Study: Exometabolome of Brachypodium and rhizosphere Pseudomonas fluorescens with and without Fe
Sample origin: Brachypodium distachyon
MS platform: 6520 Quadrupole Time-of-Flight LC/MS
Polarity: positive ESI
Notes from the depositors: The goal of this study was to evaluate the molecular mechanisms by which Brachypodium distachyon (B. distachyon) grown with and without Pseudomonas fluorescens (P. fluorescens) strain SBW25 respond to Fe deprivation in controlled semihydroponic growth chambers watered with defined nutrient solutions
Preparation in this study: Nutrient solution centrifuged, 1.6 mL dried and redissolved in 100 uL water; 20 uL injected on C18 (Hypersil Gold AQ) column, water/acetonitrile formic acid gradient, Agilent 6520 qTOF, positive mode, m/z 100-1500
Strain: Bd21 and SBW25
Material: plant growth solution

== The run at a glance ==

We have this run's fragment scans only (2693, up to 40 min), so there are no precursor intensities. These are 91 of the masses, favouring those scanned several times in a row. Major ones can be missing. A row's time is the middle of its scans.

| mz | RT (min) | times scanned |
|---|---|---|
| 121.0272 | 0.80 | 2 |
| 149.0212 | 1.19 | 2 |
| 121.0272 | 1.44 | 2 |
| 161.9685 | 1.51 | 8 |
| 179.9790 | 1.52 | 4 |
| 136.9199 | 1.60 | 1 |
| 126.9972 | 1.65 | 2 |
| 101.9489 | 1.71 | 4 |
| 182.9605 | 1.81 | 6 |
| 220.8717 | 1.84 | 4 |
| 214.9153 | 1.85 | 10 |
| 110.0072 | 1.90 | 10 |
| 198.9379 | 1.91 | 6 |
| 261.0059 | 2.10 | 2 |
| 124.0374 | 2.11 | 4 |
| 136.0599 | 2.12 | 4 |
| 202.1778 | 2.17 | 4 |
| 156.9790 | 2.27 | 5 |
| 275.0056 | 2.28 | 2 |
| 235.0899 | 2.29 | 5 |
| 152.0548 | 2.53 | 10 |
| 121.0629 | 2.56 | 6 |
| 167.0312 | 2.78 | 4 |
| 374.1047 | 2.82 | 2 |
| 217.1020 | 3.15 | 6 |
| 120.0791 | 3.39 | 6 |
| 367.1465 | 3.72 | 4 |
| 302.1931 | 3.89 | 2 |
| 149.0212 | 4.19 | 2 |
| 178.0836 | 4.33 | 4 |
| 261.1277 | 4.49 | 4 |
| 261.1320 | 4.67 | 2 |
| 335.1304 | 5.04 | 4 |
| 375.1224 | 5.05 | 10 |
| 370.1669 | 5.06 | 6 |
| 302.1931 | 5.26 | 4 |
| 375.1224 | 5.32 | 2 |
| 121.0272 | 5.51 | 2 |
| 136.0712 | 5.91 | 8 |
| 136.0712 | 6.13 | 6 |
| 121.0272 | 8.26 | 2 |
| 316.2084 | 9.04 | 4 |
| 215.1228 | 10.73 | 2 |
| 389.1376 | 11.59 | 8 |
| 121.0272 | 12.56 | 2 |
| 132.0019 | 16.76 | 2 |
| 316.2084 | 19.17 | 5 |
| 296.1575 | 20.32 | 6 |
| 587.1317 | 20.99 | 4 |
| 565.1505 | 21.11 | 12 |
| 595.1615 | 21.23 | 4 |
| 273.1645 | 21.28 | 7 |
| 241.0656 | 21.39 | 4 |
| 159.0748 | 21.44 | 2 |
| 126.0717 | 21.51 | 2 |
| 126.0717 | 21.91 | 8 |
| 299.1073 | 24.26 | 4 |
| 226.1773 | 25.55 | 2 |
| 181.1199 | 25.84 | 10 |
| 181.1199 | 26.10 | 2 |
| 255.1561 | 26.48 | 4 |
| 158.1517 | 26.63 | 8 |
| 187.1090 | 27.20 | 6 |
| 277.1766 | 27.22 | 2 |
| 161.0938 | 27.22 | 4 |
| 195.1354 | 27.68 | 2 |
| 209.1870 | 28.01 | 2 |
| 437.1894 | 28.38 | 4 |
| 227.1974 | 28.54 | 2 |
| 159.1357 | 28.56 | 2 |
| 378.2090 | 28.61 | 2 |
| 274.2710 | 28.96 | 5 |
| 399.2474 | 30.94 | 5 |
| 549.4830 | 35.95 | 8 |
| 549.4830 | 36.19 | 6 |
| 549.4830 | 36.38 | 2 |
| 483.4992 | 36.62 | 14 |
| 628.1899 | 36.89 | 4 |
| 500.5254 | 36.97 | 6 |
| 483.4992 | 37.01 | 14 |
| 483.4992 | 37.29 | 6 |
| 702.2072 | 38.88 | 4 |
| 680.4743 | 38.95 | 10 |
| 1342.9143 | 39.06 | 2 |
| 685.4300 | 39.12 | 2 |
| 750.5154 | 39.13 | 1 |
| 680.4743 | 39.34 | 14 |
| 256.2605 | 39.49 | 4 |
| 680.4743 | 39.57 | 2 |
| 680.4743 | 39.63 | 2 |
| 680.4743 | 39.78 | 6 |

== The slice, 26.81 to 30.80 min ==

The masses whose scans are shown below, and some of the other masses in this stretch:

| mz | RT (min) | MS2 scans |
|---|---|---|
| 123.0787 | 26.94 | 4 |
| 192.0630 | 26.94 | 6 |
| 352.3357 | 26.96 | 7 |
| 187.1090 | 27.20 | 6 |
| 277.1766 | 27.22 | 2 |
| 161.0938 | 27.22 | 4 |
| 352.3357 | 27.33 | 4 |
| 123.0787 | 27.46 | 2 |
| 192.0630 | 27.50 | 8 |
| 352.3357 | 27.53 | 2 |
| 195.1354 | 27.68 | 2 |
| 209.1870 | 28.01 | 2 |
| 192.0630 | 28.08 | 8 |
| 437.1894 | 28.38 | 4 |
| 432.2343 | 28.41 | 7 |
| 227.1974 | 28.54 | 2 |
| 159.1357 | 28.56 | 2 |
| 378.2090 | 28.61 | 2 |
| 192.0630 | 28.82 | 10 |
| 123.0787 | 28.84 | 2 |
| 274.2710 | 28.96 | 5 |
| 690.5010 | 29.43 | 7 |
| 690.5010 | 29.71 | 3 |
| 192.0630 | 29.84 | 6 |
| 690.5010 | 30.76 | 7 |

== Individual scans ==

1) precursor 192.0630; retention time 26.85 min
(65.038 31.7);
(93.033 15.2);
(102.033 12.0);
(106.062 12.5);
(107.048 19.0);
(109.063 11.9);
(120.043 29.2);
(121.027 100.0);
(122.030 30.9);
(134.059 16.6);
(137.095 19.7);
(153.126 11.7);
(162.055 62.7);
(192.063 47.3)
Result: Ion C10H10NO3+, likely [M+H]+ of C10H9NO3; structure open. A better scan would help confirm this. Estimated probability 0.70.
Peaks: 192.063: C10H10NO3+ (precursor); 162.055: C9H8NO2+ (loss of CH2O); 134.059: C8H8NO+ (loss of C2H2O2); 121.027: C7H5O2+ (loss of C3H5NO); 120.043: C7H6NO+ (loss of C3H4O2); 109.063: C7H9O+ (loss of C3HNO2); 107.048: C7H7O+ (loss of C3H3NO2); 102.033: C7H4N+ (loss of C3H6O3); 93.033: C6H5O+ (loss of C4H5NO2); 65.038: C5H5+ (loss of C5H5NO3)

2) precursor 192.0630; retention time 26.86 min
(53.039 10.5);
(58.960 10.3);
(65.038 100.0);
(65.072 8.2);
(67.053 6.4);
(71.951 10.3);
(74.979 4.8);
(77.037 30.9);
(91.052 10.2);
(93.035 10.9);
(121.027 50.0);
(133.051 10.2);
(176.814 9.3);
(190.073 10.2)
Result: Ion C10H10NO3+, likely [M+H]+ of C10H9NO3; structure open. A better scan would help confirm this. Estimated probability 0.72.
Peaks: 133.051: C8H7NO+•; 121.027: C7H5O2+ (loss of C3H5NO); 77.037: C6H5+ (loss of C4H5NO3); 67.053: C5H7+ (loss of C5H3NO3); 65.038: C5H5+ (loss of C5H5NO3); 53.039: C4H5+ (loss of C6H5NO3)

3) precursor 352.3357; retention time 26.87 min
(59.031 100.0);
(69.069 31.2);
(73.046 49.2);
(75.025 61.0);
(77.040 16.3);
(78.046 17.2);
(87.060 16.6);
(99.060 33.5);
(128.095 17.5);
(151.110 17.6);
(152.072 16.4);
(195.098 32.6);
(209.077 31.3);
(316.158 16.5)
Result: Low-mass fragments fit 69.069 C5H9+.

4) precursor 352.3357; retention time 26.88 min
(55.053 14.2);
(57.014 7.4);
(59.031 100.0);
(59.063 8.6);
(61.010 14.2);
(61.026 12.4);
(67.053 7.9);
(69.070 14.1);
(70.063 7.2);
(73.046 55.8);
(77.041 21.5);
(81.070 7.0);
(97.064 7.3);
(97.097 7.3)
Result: Low-mass fragments fit 69.070 C5H9+, 55.053 C4H7+.

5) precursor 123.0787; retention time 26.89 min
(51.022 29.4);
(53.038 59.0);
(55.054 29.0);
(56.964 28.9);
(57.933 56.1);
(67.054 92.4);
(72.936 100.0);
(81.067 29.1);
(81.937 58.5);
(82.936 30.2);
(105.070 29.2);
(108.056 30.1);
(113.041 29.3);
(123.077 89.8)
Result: Low-mass fragments fit 67.054 C5H7+, 55.054 C4H7+, 53.038 C4H5+.

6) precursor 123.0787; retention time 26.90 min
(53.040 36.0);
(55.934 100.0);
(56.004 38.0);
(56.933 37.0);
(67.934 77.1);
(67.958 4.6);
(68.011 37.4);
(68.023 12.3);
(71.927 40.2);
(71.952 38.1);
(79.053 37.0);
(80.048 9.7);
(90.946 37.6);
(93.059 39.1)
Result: Best ion formula, uncertain: C8H11O+. A better scan would help confirm this. Some main peaks are unassigned, so the spectrum may be mixed.

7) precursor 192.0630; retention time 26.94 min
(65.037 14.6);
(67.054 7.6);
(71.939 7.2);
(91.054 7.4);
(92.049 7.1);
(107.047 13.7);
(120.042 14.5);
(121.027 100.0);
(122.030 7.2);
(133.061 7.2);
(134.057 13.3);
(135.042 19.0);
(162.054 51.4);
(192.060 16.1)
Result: Best ion formula, uncertain: C10H10NO3+. A better scan would help confirm this. Estimated probability 0.72.
Peaks: 162.054: C9H8NO2+ (loss of CH2O); 121.027: C7H5O2+ (loss of C3H5NO); 92.049: C6H6N+ (loss of C4H4O3); 91.054: C7H7+ (loss of C3H3NO3); 67.054: C5H7+ (loss of C5H3NO3)
Possible structures for C10H9NO3 [M+H]+ (probability): 4-[5-(hydroxymethyl)-1,3-oxazol-2-yl]phenol, OCc1cnc(-c2ccc(O)cc2)o1 0.08; 3-[5-(hydroxymethyl)-1,3-oxazol-2-yl]phenol, OCc1cnc(-c2cccc(O)c2)o1 0.03; 2-(oxiran-2-ylmethyl)-1,2-benzoxazol-3-one, O=c1c2ccccc2on1CC1CO1 0.03; other 0.86

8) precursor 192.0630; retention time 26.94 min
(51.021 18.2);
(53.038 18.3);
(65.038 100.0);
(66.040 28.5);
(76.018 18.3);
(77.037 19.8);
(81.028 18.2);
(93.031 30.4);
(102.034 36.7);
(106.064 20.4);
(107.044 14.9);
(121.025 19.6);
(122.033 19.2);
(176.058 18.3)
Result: Ion C10H10NO3+, likely [M+H]+ of C10H9NO3; structure open. A better scan would help confirm this. Estimated probability 0.77.
Peaks: 106.064: C7H8N+ (loss of C3H2O3); 102.034: C7H4N+ (loss of C3H6O3); 77.037: C6H5+ (loss of C4H5NO3); 65.038: C5H5+ (loss of C5H5NO3); 53.038: C4H5+ (loss of C6H5NO3)

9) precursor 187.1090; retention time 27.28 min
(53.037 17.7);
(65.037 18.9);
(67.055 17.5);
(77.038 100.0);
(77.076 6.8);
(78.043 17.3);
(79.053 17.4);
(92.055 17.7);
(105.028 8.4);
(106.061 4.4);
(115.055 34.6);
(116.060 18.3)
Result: Best ion formula, uncertain: C13H15O+. A better scan would help confirm this. Estimated probability 0.71.
Peaks: 116.060: C9H8+•; 79.053: C6H7+ (loss of C7H8O); 77.038: C6H5+ (loss of C7H10O); 67.055: C5H7+ (loss of C8H8O); 65.037: C5H5+ (loss of C8H10O)

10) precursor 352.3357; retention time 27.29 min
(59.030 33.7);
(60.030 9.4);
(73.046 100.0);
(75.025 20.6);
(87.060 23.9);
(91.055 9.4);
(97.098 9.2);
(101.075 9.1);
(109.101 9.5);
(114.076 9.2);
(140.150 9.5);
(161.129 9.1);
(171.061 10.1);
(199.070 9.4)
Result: Low-mass fragments fit 109.101 C8H13+.

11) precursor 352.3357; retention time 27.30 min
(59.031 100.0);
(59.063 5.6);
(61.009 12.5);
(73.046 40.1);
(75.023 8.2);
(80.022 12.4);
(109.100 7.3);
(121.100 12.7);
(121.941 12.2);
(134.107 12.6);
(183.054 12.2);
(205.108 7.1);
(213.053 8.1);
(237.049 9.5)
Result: Low-mass fragments fit 121.100 C9H13+, 109.100 C8H13+.

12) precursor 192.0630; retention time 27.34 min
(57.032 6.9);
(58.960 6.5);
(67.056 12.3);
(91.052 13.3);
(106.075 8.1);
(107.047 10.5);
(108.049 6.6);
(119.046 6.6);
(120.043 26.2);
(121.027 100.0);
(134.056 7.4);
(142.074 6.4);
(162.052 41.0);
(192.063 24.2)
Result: Best ion formula, uncertain: C10H10NO3+. Estimated probability 0.59.
Peaks: 192.063: C10H10NO3+ (precursor); 121.027: C7H5O2+ (loss of C3H5NO); 120.043: C7H6NO+ (loss of C3H4O2); 107.047: C7H7O+ (loss of C3H3NO2); 57.032: C3H5O+ (loss of C7H5NO2)

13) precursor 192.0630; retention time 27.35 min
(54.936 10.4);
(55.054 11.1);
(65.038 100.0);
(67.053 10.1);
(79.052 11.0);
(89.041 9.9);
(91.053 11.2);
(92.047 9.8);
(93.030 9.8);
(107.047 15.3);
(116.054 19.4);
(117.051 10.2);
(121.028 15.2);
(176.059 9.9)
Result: Best ion formula, uncertain: C10H10NO3+. A better scan would help confirm this. Estimated probability 0.79.
Peaks: 121.028: C7H5O2+ (loss of C3H5NO); 91.053: C7H7+ (loss of C3H3NO3); 67.053: C5H7+ (loss of C5H3NO3); 65.038: C5H5+ (loss of C5H5NO3); 55.054: C4H7+ (loss of C6H3NO3)

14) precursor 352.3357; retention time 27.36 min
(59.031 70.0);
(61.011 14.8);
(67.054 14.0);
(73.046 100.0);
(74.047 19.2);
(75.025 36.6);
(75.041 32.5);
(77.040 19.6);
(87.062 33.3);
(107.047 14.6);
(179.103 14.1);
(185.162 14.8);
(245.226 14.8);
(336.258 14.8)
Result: Low-mass fragments fit 67.054 C5H7+.

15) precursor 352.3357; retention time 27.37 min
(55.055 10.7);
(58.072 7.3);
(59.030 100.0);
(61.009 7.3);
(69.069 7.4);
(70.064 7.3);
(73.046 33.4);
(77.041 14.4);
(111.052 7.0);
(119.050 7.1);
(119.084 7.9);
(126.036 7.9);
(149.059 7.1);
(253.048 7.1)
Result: Low-mass fragments fit 119.084 C9H11+, 70.064 C4H8N+, 69.069 C5H9+, 55.055 C4H7+.

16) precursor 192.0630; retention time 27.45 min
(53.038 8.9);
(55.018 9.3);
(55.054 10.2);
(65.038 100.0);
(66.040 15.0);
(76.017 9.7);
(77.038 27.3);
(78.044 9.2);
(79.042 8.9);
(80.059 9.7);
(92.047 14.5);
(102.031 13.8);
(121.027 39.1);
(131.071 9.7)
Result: Best ion formula, uncertain: C10H10NO3+. A better scan would help confirm this. Estimated probability 0.70.
Peaks: 121.027: C7H5O2+ (loss of C3H5NO); 77.038: C6H5+ (loss of C4H5NO3); 65.038: C5H5+ (loss of C5H5NO3); 55.054: C4H7+ (loss of C6H3NO3); 55.018: C3H3O+ (loss of C7H7NO2); 53.038: C4H5+ (loss of C6H5NO3)

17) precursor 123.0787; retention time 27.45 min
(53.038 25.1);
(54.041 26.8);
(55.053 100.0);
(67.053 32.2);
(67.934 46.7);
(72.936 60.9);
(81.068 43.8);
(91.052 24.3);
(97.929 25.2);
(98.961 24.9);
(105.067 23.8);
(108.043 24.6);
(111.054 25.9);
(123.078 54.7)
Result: Losses from the precursor: H2O to 105.067, CH4O to 91.052, C2H2O to 81.068. Low-mass fragments fit 67.053 C5H7+, 55.053 C4H7+, 53.038 C4H5+.

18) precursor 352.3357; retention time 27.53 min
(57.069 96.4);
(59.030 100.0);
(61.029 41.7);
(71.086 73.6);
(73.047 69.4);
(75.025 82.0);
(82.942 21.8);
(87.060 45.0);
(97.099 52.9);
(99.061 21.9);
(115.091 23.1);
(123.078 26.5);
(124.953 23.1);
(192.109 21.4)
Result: Low-mass fragments fit 71.086 C5H11+, 61.029 C2H5O2+, 57.069 C4H9+.

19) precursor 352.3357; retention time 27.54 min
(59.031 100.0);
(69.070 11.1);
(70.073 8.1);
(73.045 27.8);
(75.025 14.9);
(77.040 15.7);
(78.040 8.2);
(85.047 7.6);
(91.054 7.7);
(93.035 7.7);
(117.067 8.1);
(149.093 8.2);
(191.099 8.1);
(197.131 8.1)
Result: Low-mass fragments fit 91.054 C7H7+, 69.070 C5H9+.

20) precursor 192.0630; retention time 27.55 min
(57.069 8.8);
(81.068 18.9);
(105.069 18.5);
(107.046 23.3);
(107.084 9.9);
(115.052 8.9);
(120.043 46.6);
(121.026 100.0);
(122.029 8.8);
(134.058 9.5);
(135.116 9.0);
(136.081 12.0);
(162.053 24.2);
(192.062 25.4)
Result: Best ion formula, uncertain: C10H10NO3+. A better scan would help confirm this. Some main peaks are unassigned, so the spectrum may be mixed.

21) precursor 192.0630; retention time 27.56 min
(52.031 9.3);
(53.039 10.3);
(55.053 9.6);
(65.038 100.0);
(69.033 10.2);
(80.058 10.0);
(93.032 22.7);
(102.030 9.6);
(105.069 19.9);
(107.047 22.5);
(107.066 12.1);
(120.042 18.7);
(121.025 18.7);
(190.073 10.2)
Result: Best ion formula, uncertain: C10H10NO3+. A better scan would help confirm this. Estimated probability 0.79.
Peaks: 107.047: C7H7O+ (loss of C3H3NO2); 105.069: C8H9+ (loss of C2HNO3); 93.032: C6H5O+ (loss of C4H5NO2); 69.033: C4H5O+ (loss of C6H5NO2); 65.038: C5H5+ (loss of C5H5NO3); 55.053: C4H7+ (loss of C6H3NO3)

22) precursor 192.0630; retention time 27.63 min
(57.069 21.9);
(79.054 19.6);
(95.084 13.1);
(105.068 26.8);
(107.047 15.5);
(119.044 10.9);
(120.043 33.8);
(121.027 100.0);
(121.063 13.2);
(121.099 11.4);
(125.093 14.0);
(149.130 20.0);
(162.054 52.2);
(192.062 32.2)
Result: Best ion formula, uncertain: C10H10NO3+. A better scan would help confirm this. Estimated probability 0.71.
Peaks: 192.062: C10H10NO3+ (precursor); 162.054: C9H8NO2+ (loss of CH2O); 121.063: C8H9O+ (loss of C2HNO2); 121.027: C7H5O2+ (loss of C3H5NO); 120.043: C7H6NO+ (loss of C3H4O2); 105.068: C8H9+ (loss of C2HNO3); 79.054: C6H7+ (loss of C4H3NO3)

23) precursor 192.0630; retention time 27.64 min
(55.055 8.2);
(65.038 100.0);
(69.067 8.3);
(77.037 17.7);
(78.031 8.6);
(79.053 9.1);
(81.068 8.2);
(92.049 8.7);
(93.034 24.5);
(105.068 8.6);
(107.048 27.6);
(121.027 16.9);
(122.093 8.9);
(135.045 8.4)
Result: Best ion formula, uncertain: C10H10NO3+. A better scan would help confirm this. Estimated probability 0.71.
Peaks: 121.027: C7H5O2+ (loss of C3H5NO); 107.048: C7H7O+ (loss of C3H3NO2); 105.068: C8H9+ (loss of C2HNO3); 93.034: C6H5O+ (loss of C4H5NO2); 92.049: C6H6N+ (loss of C4H4O3); 79.053: C6H7+ (loss of C4H3NO3); 77.037: C6H5+ (loss of C4H5NO3); 65.038: C5H5+ (loss of C5H5NO3)

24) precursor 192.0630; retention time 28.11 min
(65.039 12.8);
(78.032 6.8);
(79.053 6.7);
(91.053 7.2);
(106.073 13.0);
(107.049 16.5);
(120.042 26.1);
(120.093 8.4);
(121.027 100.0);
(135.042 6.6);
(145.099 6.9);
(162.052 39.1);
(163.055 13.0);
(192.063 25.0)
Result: Best ion formula, uncertain: C10H10NO3+. Estimated probability 0.59.
Peaks: 192.063: C10H10NO3+ (precursor); 121.027: C7H5O2+ (loss of C3H5NO); 107.049: C7H7O+ (loss of C3H3NO2); 91.053: C7H7+ (loss of C3H3NO3); 79.053: C6H7+ (loss of C4H3NO3); 65.039: C5H5+ (loss of C5H5NO3)

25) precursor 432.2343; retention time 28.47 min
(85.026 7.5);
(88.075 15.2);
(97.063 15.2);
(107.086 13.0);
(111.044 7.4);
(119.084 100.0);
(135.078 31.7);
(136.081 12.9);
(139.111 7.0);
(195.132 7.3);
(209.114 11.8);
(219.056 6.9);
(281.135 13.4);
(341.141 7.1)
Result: Composition C24H34NO6+; not identified further. Estimated probability 0.96.
Peaks: 281.135: C15H21O5+ (loss of C9H13NO); 139.111: C9H15O+; 119.084: C9H11+; 111.044: C6H7O2+; 97.063: C6H9O+; 88.075: C4H10NO+

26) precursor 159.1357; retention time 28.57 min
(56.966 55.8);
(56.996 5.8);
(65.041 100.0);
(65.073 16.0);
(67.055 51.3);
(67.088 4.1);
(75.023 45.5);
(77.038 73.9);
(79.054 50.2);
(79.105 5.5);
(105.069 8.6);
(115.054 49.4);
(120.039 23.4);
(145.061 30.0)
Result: Best ion formula, uncertain: C9H19O2+. A better scan would help confirm this. Some main peaks are unassigned, so the spectrum may be mixed.

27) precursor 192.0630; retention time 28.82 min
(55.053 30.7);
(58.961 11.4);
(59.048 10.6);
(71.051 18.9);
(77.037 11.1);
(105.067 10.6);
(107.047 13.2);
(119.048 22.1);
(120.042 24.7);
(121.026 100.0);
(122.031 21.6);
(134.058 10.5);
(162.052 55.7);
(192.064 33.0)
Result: Best ion formula, uncertain: C10H10NO3+. A better scan would help confirm this.

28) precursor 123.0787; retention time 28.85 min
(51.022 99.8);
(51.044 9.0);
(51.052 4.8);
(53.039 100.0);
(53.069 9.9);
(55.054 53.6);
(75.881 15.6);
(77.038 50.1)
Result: Ion C8H11O+, likely [M+H]+ of C8H10O; structure open. Estimated probability 0.91.
Peaks: 77.038: C6H5+ (loss of C2H6O); 55.054: C4H7+ (loss of C4H4O); 53.039: C4H5+ (loss of C4H6O); 51.022: C4H3+ (loss of C4H8O)

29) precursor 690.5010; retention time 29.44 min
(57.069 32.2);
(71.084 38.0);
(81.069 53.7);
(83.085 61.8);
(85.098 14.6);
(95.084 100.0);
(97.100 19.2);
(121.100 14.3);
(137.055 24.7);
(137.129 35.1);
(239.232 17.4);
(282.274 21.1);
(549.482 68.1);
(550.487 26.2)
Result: phosphatidylethanolamine; PE 32:1; C37H72NO8P; [M+H]+.
Peaks: 549.482: C35H65O4+ (loss of C2H8NO4P); 121.100: C9H13+; 97.100: C7H13+; 95.084: C7H11+; 83.085: C6H11+; 81.069: C6H9+; 57.069: C4H9+

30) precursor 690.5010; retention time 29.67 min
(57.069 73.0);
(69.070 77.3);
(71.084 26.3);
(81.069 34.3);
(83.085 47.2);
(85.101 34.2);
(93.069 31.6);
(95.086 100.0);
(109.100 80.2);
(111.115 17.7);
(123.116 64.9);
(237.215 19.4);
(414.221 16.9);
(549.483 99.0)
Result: Lipid: PE 32:1 (C37H72NO8P, [M+H]+).
Peaks: 549.483: C35H65O4+ (loss of C2H8NO4P); 414.221: C17H37NO8P+; 123.116: C9H15+; 109.100: C8H13+; 93.069: C7H9+; 85.101: C6H13+; 83.085: C6H11+; 81.069: C6H9+; 71.084: C5H11+; 69.070: C5H9+; 57.069: C4H9+

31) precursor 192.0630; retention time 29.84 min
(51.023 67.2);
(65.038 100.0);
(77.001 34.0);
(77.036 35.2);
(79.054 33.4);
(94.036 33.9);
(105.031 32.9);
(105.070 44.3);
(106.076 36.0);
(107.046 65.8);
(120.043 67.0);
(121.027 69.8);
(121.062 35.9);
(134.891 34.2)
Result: Best ion formula, uncertain: C10H10NO3+. The call may need more than this one scan. Estimated probability 0.65.
Peaks: 121.027: C7H5O2+ (loss of C3H5NO); 120.043: C7H6NO+ (loss of C3H4O2); 106.076: C8H10+•; 105.070: C8H9+ (loss of C2HNO3); 79.054: C6H7+ (loss of C4H3NO3); 65.038: C5H5+ (loss of C5H5NO3); 51.023: C4H3+ (loss of C6H7NO3)

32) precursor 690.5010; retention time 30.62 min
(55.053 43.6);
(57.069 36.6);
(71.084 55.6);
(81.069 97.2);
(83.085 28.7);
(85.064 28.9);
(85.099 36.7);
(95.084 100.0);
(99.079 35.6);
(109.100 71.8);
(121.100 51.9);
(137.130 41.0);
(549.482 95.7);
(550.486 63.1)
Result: Lipid: PE 32:1 (C37H72NO8P, [M+H]+).
Peaks: 549.482: C35H65O4+ (loss of C2H8NO4P); 121.100: C9H13+; 109.100: C8H13+; 99.079: C6H11O+; 95.084: C7H11+; 85.064: C5H9O+; 83.085: C6H11+; 81.069: C6H9+; 71.084: C5H11+; 57.069: C4H9+; 55.053: C4H7+

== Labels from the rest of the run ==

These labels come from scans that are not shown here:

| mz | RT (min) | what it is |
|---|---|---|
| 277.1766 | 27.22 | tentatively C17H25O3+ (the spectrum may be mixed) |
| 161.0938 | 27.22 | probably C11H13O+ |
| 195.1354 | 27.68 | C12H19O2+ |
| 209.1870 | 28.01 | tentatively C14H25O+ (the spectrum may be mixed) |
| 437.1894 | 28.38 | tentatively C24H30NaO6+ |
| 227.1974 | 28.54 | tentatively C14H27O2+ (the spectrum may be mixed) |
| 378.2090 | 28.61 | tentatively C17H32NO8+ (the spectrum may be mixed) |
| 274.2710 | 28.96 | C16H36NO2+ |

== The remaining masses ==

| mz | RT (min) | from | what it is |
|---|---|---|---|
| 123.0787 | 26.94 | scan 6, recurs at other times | tentatively C8H11O+ (the spectrum may be mixed) (perhaps background, or a peak's tail) |
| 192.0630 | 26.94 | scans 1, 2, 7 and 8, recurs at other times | probably C10H9NO3 [M+H]+ (perhaps background, or a peak's tail) |
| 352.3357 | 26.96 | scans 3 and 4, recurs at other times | unlabelled (perhaps background, or a peak's tail) |
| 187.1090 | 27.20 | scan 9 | tentatively C13H15O+ |
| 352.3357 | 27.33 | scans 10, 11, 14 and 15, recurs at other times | unlabelled (perhaps background, or a peak's tail) |
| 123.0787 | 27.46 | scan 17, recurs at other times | unlabelled (perhaps background, or a peak's tail) |
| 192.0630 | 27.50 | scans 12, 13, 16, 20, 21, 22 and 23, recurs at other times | tentatively C10H10NO3+ (perhaps background, or a peak's tail) |
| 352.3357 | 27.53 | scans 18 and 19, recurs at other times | unlabelled (perhaps background, or a peak's tail) |
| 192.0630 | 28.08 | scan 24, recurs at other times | tentatively C10H10NO3+ (perhaps background, or a peak's tail) |
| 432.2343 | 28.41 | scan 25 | C24H34NO6+ |
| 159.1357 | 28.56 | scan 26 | tentatively C9H19O2+ (the spectrum may be mixed) |
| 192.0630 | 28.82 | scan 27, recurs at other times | tentatively C10H10NO3+ (perhaps background, or a peak's tail) |
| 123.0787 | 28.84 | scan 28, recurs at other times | probably C8H10O [M+H]+ (perhaps background, or a peak's tail) |
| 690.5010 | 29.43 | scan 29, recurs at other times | PE 32:1, C37H72NO8P [M+H]+ (perhaps background, or a peak's tail) |
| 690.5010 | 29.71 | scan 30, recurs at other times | PE 32:1, C37H72NO8P [M+H]+ (perhaps background, or a peak's tail) |
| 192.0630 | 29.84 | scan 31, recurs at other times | tentatively C10H10NO3+ (perhaps background, or a peak's tail) |
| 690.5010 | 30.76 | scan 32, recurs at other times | PE 32:1, C37H72NO8P [M+H]+ (perhaps background, or a peak's tail) |